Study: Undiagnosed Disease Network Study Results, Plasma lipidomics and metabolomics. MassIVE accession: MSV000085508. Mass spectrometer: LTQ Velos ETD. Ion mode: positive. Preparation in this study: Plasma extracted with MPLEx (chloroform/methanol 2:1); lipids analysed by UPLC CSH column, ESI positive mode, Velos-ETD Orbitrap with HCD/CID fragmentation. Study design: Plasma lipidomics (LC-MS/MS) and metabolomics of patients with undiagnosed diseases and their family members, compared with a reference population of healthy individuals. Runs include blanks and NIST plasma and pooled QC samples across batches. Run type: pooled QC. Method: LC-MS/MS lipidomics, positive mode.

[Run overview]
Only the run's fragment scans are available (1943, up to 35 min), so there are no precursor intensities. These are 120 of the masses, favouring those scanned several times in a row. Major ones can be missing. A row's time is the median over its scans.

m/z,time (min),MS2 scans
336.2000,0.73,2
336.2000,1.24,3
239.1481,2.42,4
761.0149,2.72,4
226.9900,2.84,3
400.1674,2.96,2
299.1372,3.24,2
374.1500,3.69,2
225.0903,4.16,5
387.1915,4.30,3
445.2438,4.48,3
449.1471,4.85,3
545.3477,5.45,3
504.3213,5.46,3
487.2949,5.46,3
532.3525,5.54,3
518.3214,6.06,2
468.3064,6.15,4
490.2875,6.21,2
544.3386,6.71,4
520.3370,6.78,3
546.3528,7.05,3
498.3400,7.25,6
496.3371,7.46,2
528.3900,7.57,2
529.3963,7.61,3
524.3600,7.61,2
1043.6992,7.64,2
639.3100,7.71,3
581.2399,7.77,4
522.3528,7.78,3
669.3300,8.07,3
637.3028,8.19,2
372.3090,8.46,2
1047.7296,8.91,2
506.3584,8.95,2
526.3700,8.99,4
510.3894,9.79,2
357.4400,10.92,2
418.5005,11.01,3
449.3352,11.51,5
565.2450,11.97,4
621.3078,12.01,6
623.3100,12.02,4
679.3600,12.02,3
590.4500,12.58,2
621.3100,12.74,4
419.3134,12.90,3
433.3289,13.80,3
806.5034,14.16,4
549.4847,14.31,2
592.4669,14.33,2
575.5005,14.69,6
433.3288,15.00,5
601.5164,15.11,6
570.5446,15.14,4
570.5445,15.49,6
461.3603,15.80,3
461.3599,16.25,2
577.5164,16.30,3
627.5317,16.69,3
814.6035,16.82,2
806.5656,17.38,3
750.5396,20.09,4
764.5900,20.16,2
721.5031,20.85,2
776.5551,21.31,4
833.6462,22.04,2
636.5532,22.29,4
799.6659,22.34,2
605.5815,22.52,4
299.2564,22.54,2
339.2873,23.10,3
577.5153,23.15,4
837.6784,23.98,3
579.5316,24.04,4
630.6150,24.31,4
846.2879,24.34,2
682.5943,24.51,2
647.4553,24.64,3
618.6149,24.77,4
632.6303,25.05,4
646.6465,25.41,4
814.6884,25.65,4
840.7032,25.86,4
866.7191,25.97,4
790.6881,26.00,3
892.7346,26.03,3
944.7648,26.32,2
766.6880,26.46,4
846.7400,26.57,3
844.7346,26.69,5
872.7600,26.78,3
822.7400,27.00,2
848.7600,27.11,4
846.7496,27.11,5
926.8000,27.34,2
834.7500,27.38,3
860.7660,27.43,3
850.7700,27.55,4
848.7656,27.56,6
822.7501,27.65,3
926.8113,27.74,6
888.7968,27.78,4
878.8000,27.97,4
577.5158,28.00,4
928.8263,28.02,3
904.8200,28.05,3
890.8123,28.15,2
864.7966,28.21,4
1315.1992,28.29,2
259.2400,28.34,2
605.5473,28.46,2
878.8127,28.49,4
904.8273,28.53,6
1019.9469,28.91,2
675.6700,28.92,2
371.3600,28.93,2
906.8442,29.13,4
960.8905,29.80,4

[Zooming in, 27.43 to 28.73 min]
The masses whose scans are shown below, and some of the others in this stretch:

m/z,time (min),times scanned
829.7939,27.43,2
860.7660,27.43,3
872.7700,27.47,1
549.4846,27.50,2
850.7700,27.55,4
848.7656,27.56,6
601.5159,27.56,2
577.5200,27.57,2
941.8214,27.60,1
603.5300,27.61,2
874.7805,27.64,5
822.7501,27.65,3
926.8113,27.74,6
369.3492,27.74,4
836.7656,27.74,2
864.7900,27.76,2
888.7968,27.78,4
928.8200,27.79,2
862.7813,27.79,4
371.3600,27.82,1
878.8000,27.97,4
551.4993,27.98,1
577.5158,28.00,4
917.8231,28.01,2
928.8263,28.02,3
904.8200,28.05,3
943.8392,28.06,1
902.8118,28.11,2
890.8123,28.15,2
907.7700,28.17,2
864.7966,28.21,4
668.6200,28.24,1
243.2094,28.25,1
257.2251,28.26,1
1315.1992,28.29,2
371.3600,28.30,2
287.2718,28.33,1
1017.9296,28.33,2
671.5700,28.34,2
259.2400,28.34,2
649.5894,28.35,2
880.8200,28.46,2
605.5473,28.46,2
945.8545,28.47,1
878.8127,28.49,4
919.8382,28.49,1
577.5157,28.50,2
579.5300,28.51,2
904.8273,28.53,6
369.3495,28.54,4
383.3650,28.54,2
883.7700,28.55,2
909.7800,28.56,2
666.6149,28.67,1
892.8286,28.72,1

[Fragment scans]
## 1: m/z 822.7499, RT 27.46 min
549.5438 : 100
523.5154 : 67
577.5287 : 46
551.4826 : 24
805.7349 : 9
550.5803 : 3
Best ion formula, uncertain: C51H100NO6+. This scan alone may not settle the call.

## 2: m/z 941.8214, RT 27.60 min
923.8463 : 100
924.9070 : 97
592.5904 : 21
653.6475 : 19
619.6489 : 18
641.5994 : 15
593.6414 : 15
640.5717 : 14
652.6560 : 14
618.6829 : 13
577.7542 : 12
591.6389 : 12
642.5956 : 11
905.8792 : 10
Best ion formula, uncertain: C59H109N2O6+. This ion alone may not settle the call.

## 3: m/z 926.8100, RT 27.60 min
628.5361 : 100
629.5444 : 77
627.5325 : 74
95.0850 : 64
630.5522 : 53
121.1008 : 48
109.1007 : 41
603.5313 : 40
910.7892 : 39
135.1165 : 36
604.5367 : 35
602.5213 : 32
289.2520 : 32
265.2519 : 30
Lipid: TG 56:5 (C59H104O6, [M+NH4]+).
Peak assignments: 95.0850 C7H11+; 109.1007 C8H13+; 121.1008 C9H13+; 135.1165 C10H15+; 265.2519 C18H33O+; 289.2520 C20H33O+; 603.5313 C39H71O4+; 627.5325 C41H71O4+

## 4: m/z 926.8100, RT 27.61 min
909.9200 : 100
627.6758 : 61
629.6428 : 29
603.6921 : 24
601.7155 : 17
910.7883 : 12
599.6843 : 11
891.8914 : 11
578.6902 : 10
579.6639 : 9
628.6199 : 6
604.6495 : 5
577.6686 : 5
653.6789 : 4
Composition C59H108NO6+; not identified further. This scan alone may not settle the call.

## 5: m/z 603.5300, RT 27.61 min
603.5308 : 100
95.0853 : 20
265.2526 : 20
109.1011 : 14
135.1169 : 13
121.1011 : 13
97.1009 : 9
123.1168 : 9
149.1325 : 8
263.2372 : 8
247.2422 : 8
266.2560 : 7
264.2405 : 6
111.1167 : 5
Composition C39H71O4+; not identified further.
Peak assignments: 95.0853 C7H11+; 97.1009 C7H13+; 109.1011 C8H13+; 111.1167 C8H15+; 121.1011 C9H13+; 123.1168 C9H15+; 135.1169 C10H15+; 149.1325 C11H17+; 247.2422 C18H31+; 265.2526 C18H33O+; 603.5308 precursor

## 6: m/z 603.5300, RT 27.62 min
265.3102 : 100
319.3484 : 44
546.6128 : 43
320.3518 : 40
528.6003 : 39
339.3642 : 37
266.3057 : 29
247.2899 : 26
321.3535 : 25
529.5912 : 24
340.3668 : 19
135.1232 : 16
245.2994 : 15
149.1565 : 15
Composition C39H71O4+; not identified further. This scan alone may not settle the call.

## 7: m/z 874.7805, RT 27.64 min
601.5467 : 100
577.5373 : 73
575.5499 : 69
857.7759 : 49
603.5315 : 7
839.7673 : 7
Best ion formula, uncertain: C55H104NO6+.

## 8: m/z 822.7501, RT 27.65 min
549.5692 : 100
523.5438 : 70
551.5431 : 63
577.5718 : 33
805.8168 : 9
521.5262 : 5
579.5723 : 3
Composition C51H100NO6+; not identified further. This scan alone may not settle the call.

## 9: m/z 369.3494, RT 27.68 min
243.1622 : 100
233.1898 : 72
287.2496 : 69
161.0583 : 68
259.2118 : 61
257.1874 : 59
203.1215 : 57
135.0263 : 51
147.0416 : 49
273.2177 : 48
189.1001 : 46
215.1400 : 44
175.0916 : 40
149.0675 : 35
Composition C27H45+; not identified further. This scan alone may not settle the call. Much of the strong signal is not assigned to this ion.

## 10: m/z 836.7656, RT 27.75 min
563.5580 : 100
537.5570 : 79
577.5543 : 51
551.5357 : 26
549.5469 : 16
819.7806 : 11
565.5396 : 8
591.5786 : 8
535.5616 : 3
Best ion formula, uncertain: C52H102NO6+. This scan alone may not settle the call.

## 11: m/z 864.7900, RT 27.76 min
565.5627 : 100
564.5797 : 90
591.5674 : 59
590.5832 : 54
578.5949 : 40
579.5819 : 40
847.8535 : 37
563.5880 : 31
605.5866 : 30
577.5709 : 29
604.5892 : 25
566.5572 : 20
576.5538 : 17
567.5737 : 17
Best ion formula, uncertain: C54H104NO6+. What was isolated is the M+2 isotope of that ion.

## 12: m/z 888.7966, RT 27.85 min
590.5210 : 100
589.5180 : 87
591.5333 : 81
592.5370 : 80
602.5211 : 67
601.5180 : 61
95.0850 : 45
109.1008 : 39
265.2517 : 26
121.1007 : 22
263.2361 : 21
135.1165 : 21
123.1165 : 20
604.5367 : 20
triacylglycerol; TG 53:3; C56H102O6; [M+NH4]+.
Peak assignments: 95.0850 C7H11+; 109.1008 C8H13+; 121.1007 C9H13+; 123.1165 C9H15+; 135.1165 C10H15+; 263.2361 C18H31O+; 265.2517 C18H33O+; 589.5180 C38H69O4+; 591.5333 C38H71O4+; 601.5180 C39H69O4+

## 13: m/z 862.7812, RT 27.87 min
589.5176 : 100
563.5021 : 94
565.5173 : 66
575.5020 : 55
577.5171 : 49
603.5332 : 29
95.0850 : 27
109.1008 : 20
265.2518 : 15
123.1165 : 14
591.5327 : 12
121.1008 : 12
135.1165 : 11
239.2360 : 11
[M+NH4]+ of TG 51:2, C54H100O6 (rule-based lipid annotation). Only the total of carbons and double bonds is known.
Peak assignments: 95.0850 C7H11+; 109.1008 C8H13+; 121.1008 C9H13+; 123.1165 C9H15+; 135.1165 C10H15+; 239.2360 C16H31O+; 265.2518 C18H33O+; 563.5021 C36H67O4+; 565.5173 C36H69O4+; 575.5020 C37H67O4+; 577.5171 C37H69O4+; 589.5176 C38H69O4+; 591.5327 C38H71O4+; 603.5332 C39H71O4+

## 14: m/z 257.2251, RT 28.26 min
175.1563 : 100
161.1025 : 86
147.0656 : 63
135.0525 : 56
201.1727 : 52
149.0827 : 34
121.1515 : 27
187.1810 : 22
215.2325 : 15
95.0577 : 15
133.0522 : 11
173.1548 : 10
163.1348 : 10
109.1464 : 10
Composition C19H29+; not identified further. This scan alone may not settle the call. Much of the strong signal is not assigned to this ion.

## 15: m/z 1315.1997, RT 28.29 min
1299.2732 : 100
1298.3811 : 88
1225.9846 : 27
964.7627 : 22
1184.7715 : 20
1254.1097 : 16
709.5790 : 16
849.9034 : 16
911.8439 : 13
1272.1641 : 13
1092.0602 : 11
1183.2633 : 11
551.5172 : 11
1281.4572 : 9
Composition C90H156NO4+; not identified further. This ion alone may not settle the call. Much of the strong signal is not assigned to this ion.

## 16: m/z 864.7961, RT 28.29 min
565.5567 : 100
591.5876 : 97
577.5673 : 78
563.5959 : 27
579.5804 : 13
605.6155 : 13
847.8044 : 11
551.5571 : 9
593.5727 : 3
Best ion formula, uncertain: C54H106NO6+. This scan alone may not settle the call.

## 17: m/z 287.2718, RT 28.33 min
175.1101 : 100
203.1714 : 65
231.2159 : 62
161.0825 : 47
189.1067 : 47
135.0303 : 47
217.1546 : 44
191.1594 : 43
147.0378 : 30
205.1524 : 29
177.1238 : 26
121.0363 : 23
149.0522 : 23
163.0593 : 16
Composition C21H35+; not identified further. This scan alone may not settle the call. Much of the strong signal is not assigned to this ion.

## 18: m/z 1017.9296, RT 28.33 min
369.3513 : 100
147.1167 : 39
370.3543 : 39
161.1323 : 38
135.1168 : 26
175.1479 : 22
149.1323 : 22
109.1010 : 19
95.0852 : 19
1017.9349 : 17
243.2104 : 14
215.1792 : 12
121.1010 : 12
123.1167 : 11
By mass alone: 161.1323 C12H17+, 149.1323 C11H17+, 147.1167 C11H15+, 135.1168 C10H15+, 123.1167 C9H15+, 121.1010 C9H13+, 109.1010 C8H13+, 95.0852 C7H11+. No confident formula. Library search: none.

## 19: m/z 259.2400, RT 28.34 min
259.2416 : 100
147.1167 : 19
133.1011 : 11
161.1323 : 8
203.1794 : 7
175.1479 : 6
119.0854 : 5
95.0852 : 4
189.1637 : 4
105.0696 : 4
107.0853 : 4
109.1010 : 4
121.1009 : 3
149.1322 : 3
Composition C19H31+; not identified further.
Peak assignments: 95.0852 C7H11+; 105.0696 C8H9+; 107.0853 C8H11+; 109.1010 C8H13+; 119.0854 C9H11+; 121.1009 C9H13+; 133.1011 C10H13+; 147.1167 C11H15+; 149.1322 C11H17+; 161.1323 C12H17+ (loss of C7H14); 175.1479 C13H19+ (loss of C6H12); 189.1637 C14H21+ (loss of C5H10); 203.1794 C15H23+ (loss of C4H8); 259.2416 precursor

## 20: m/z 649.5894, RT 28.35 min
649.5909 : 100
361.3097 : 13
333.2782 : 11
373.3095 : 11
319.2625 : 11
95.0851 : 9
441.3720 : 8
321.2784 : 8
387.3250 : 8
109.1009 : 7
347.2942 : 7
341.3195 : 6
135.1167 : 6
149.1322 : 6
Tentatively the lipid CE 18:2 (C45H76O2, [M+H]+).
Peak assignments: 95.0851 C7H11+; 109.1009 C8H13+; 135.1167 C10H15+; 149.1322 C11H17+; 319.2625 C21H35O2+; 321.2784 C21H37O2+; 333.2782 C22H37O2+; 341.3195 C25H41+; 347.2942 C23H39O2+; 361.3097 C24H41O2+; 373.3095 C25H41O2+; 387.3250 C26H43O2+; 441.3720 C30H49O2+; 649.5909 precursor

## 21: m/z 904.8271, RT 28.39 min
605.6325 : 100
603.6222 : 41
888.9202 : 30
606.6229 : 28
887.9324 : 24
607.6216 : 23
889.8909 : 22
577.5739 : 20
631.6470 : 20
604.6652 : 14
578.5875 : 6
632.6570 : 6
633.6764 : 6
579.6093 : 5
Best ion formula, uncertain: C57H110NO6+.

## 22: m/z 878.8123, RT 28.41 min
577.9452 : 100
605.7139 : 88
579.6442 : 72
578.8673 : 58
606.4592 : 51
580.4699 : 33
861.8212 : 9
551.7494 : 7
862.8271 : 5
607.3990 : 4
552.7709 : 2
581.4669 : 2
Best ion formula, uncertain: C55H108NO6+. Much of the strong signal is not assigned to this ion.

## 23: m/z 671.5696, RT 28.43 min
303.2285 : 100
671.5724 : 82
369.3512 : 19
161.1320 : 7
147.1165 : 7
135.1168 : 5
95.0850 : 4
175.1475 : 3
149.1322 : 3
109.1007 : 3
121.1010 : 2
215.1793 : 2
Appears at about the same time as scan 20, and together they fit one molecule, C45H76O2, as [M+H]+ there and [M+Na]+ here. Tentative: CE 18:2 (C45H76O2, [M+Na]+).
Peak assignments: 121.1010 C9H13+; 161.1320 C12H17+; 303.2285 C18H32NaO2+; 369.3512 C27H45+; 671.5724 precursor

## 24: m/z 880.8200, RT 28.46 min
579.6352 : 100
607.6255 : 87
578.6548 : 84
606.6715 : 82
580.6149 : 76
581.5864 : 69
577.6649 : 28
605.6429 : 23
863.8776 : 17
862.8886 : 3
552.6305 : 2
Best ion formula, uncertain: C55H108NO6+. What was isolated is the M+2 isotope of that ion.

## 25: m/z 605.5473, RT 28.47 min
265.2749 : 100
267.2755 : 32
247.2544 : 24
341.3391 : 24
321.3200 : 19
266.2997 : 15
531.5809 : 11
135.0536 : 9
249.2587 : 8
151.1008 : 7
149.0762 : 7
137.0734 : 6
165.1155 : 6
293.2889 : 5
Composition C39H73O4+; not identified further. This scan alone may not settle the call.

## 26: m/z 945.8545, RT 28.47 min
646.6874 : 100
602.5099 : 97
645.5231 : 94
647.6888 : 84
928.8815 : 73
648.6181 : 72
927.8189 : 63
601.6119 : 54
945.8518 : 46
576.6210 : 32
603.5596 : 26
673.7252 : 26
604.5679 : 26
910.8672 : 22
Best ion formula, uncertain: C59H113N2O6+. This ion alone may not settle the call.

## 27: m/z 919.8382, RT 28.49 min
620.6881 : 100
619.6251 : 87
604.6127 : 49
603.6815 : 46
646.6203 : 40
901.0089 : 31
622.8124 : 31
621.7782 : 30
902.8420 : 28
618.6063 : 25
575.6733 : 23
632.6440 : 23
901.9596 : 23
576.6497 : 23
Best ion formula, uncertain: C57H111N2O6+. This ion alone may not settle the call.

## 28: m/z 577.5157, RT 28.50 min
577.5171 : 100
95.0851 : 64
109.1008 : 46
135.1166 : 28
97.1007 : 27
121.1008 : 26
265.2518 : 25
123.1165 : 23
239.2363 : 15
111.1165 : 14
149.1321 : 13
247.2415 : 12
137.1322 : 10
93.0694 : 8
Composition C37H69O4+; not identified further.
Peak assignments: 93.0694 C7H9+; 95.0851 C7H11+; 97.1007 C7H13+; 109.1008 C8H13+; 111.1165 C8H15+; 121.1008 C9H13+; 123.1165 C9H15+; 135.1166 C10H15+; 137.1322 C10H17+; 149.1321 C11H17+; 239.2363 C16H31O+; 247.2415 C18H31+; 265.2518 C18H33O+; 577.5171 precursor

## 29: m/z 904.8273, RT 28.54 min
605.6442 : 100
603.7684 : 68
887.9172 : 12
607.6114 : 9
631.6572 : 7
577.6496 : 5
Best ion formula, uncertain: C57H110NO6+.

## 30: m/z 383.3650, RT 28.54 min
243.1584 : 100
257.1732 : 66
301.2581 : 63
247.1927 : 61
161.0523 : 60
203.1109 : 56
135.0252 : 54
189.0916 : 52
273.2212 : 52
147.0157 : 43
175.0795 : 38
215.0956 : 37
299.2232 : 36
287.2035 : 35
Composition C28H47+; not identified further. This scan alone may not settle the call. Much of the strong signal is not assigned to this ion.

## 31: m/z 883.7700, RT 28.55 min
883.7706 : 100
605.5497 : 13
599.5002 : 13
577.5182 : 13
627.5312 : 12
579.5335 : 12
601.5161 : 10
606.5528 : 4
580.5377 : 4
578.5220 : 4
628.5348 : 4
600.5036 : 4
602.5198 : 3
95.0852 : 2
C55H104NaO6+; most likely C55H104O6 as [M+Na]+. No structure assigned.
Peak assignments: 95.0852 C7H11+; 577.5182 C37H69O4+; 579.5335 C37H71O4+; 599.5002 C37H68NaO4+; 605.5497 C39H73O4+; 627.5312 C39H72NaO4+; 883.7706 precursor

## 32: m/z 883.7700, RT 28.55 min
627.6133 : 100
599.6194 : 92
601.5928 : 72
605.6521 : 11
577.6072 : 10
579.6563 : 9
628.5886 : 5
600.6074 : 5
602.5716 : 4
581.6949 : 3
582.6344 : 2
Composition C55H104NaO6+; not identified further. This scan alone may not settle the call.

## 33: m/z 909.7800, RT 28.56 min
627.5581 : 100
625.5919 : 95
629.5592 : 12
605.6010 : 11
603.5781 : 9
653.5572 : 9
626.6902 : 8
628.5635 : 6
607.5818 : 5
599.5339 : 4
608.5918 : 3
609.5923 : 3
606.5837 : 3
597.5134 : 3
Composition C57H106NaO6+; not identified further. This scan alone may not settle the call.

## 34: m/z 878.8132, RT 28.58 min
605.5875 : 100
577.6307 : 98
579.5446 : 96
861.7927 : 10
Comes out with scan 31, and the two masses fit one molecule, C55H104O6, as [M+Na]+ there and [M+NH4]+ here. That would make the ion C55H108NO6+.

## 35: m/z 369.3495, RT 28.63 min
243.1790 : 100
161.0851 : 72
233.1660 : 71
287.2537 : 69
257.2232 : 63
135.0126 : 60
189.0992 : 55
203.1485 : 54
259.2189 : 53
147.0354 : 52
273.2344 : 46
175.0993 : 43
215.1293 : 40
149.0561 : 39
Composition C27H45+; not identified further. This scan alone may not settle the call. Much of the strong signal is not assigned to this ion.

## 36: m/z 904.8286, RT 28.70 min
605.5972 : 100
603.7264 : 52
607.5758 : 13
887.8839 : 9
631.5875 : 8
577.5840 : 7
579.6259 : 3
Composition C57H110NO6+; not identified further. This scan alone may not settle the call.

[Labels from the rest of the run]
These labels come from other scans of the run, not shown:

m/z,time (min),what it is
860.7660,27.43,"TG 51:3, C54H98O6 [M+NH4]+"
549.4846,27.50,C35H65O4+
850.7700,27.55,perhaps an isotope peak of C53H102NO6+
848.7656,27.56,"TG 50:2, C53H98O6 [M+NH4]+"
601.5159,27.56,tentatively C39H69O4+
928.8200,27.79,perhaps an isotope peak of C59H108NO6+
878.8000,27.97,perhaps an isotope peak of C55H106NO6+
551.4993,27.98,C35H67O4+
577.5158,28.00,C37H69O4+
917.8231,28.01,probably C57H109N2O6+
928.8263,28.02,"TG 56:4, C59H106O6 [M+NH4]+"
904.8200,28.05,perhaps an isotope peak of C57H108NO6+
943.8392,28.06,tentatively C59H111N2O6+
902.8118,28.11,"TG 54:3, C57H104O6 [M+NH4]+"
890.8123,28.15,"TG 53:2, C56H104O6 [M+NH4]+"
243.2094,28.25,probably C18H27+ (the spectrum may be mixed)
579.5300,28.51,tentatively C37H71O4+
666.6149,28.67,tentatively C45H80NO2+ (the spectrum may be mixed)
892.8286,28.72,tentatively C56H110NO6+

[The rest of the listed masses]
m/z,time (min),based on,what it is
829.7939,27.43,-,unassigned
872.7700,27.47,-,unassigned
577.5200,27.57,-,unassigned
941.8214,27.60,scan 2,tentatively C59H109N2O6+
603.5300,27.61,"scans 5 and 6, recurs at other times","C39H71O4+ (perhaps background, or a peak's tail)"
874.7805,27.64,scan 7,tentatively C55H104NO6+
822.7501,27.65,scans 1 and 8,tentatively C51H100NO6+
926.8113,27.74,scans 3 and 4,"TG 56:5, C59H104O6 [M+NH4]+"
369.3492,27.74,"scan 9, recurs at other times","probably C27H45+ (the spectrum may be mixed) (perhaps background, or a peak's tail)"
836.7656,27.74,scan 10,tentatively C52H102NO6+
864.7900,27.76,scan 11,perhaps an isotope peak of C54H104NO6+
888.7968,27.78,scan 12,"TG 53:3, C56H102O6 [M+NH4]+"
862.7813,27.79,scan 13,"TG 51:2, C54H100O6 [M+NH4]+"
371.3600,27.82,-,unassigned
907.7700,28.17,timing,probably [M+Na]+ of the molecule that gives 902.8118 (TG 54:3)
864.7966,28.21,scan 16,tentatively C54H106NO6+
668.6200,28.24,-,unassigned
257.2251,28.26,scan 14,probably C19H29+ (the spectrum may be mixed)
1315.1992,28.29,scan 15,probably C90H156NO4+ (the spectrum may be mixed)
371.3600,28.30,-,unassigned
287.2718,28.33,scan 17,probably C21H35+ (the spectrum may be mixed)
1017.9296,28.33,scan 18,unassigned
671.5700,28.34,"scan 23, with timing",probably [M+Na]+ of the molecule that gives 649.5894 (tentatively CE 18:2)
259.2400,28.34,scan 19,C19H31+
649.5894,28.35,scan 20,"tentatively CE 18:2, C45H76O2 [M+H]+"
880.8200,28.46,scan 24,perhaps an isotope peak of C55H108NO6+
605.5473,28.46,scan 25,probably C39H73O4+
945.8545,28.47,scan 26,tentatively C59H113N2O6+
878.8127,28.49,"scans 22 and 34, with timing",probably [M+NH4]+ of the molecule that gives 883.7700 (C55H104O6)
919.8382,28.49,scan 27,tentatively C57H111N2O6+
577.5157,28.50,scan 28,C37H69O4+
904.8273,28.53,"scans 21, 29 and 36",tentatively C57H110NO6+
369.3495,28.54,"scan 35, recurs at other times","probably C27H45+ (the spectrum may be mixed) (perhaps background, or a peak's tail)"
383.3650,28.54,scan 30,probably C28H47+ (the spectrum may be mixed)
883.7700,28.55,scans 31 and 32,probably C55H104O6 [M+Na]+
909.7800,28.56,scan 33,probably C57H106NaO6+

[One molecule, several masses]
- At 28.11 min, 2 masses probably come from one molecule, TG 54:3 (C57H104O6): 902.8118 [M+NH4]+ and 907.7700 [M+Na]+.
- At 28.35 min, 2 masses probably come from one molecule, tentatively CE 18:2 (C45H76O2): 649.5894 [M+H]+ and 671.5700 [M+Na]+.
- At 28.55 min, 2 masses probably come from one molecule, C55H104O6: 883.7700 [M+Na]+ and 878.8127 [M+NH4]+.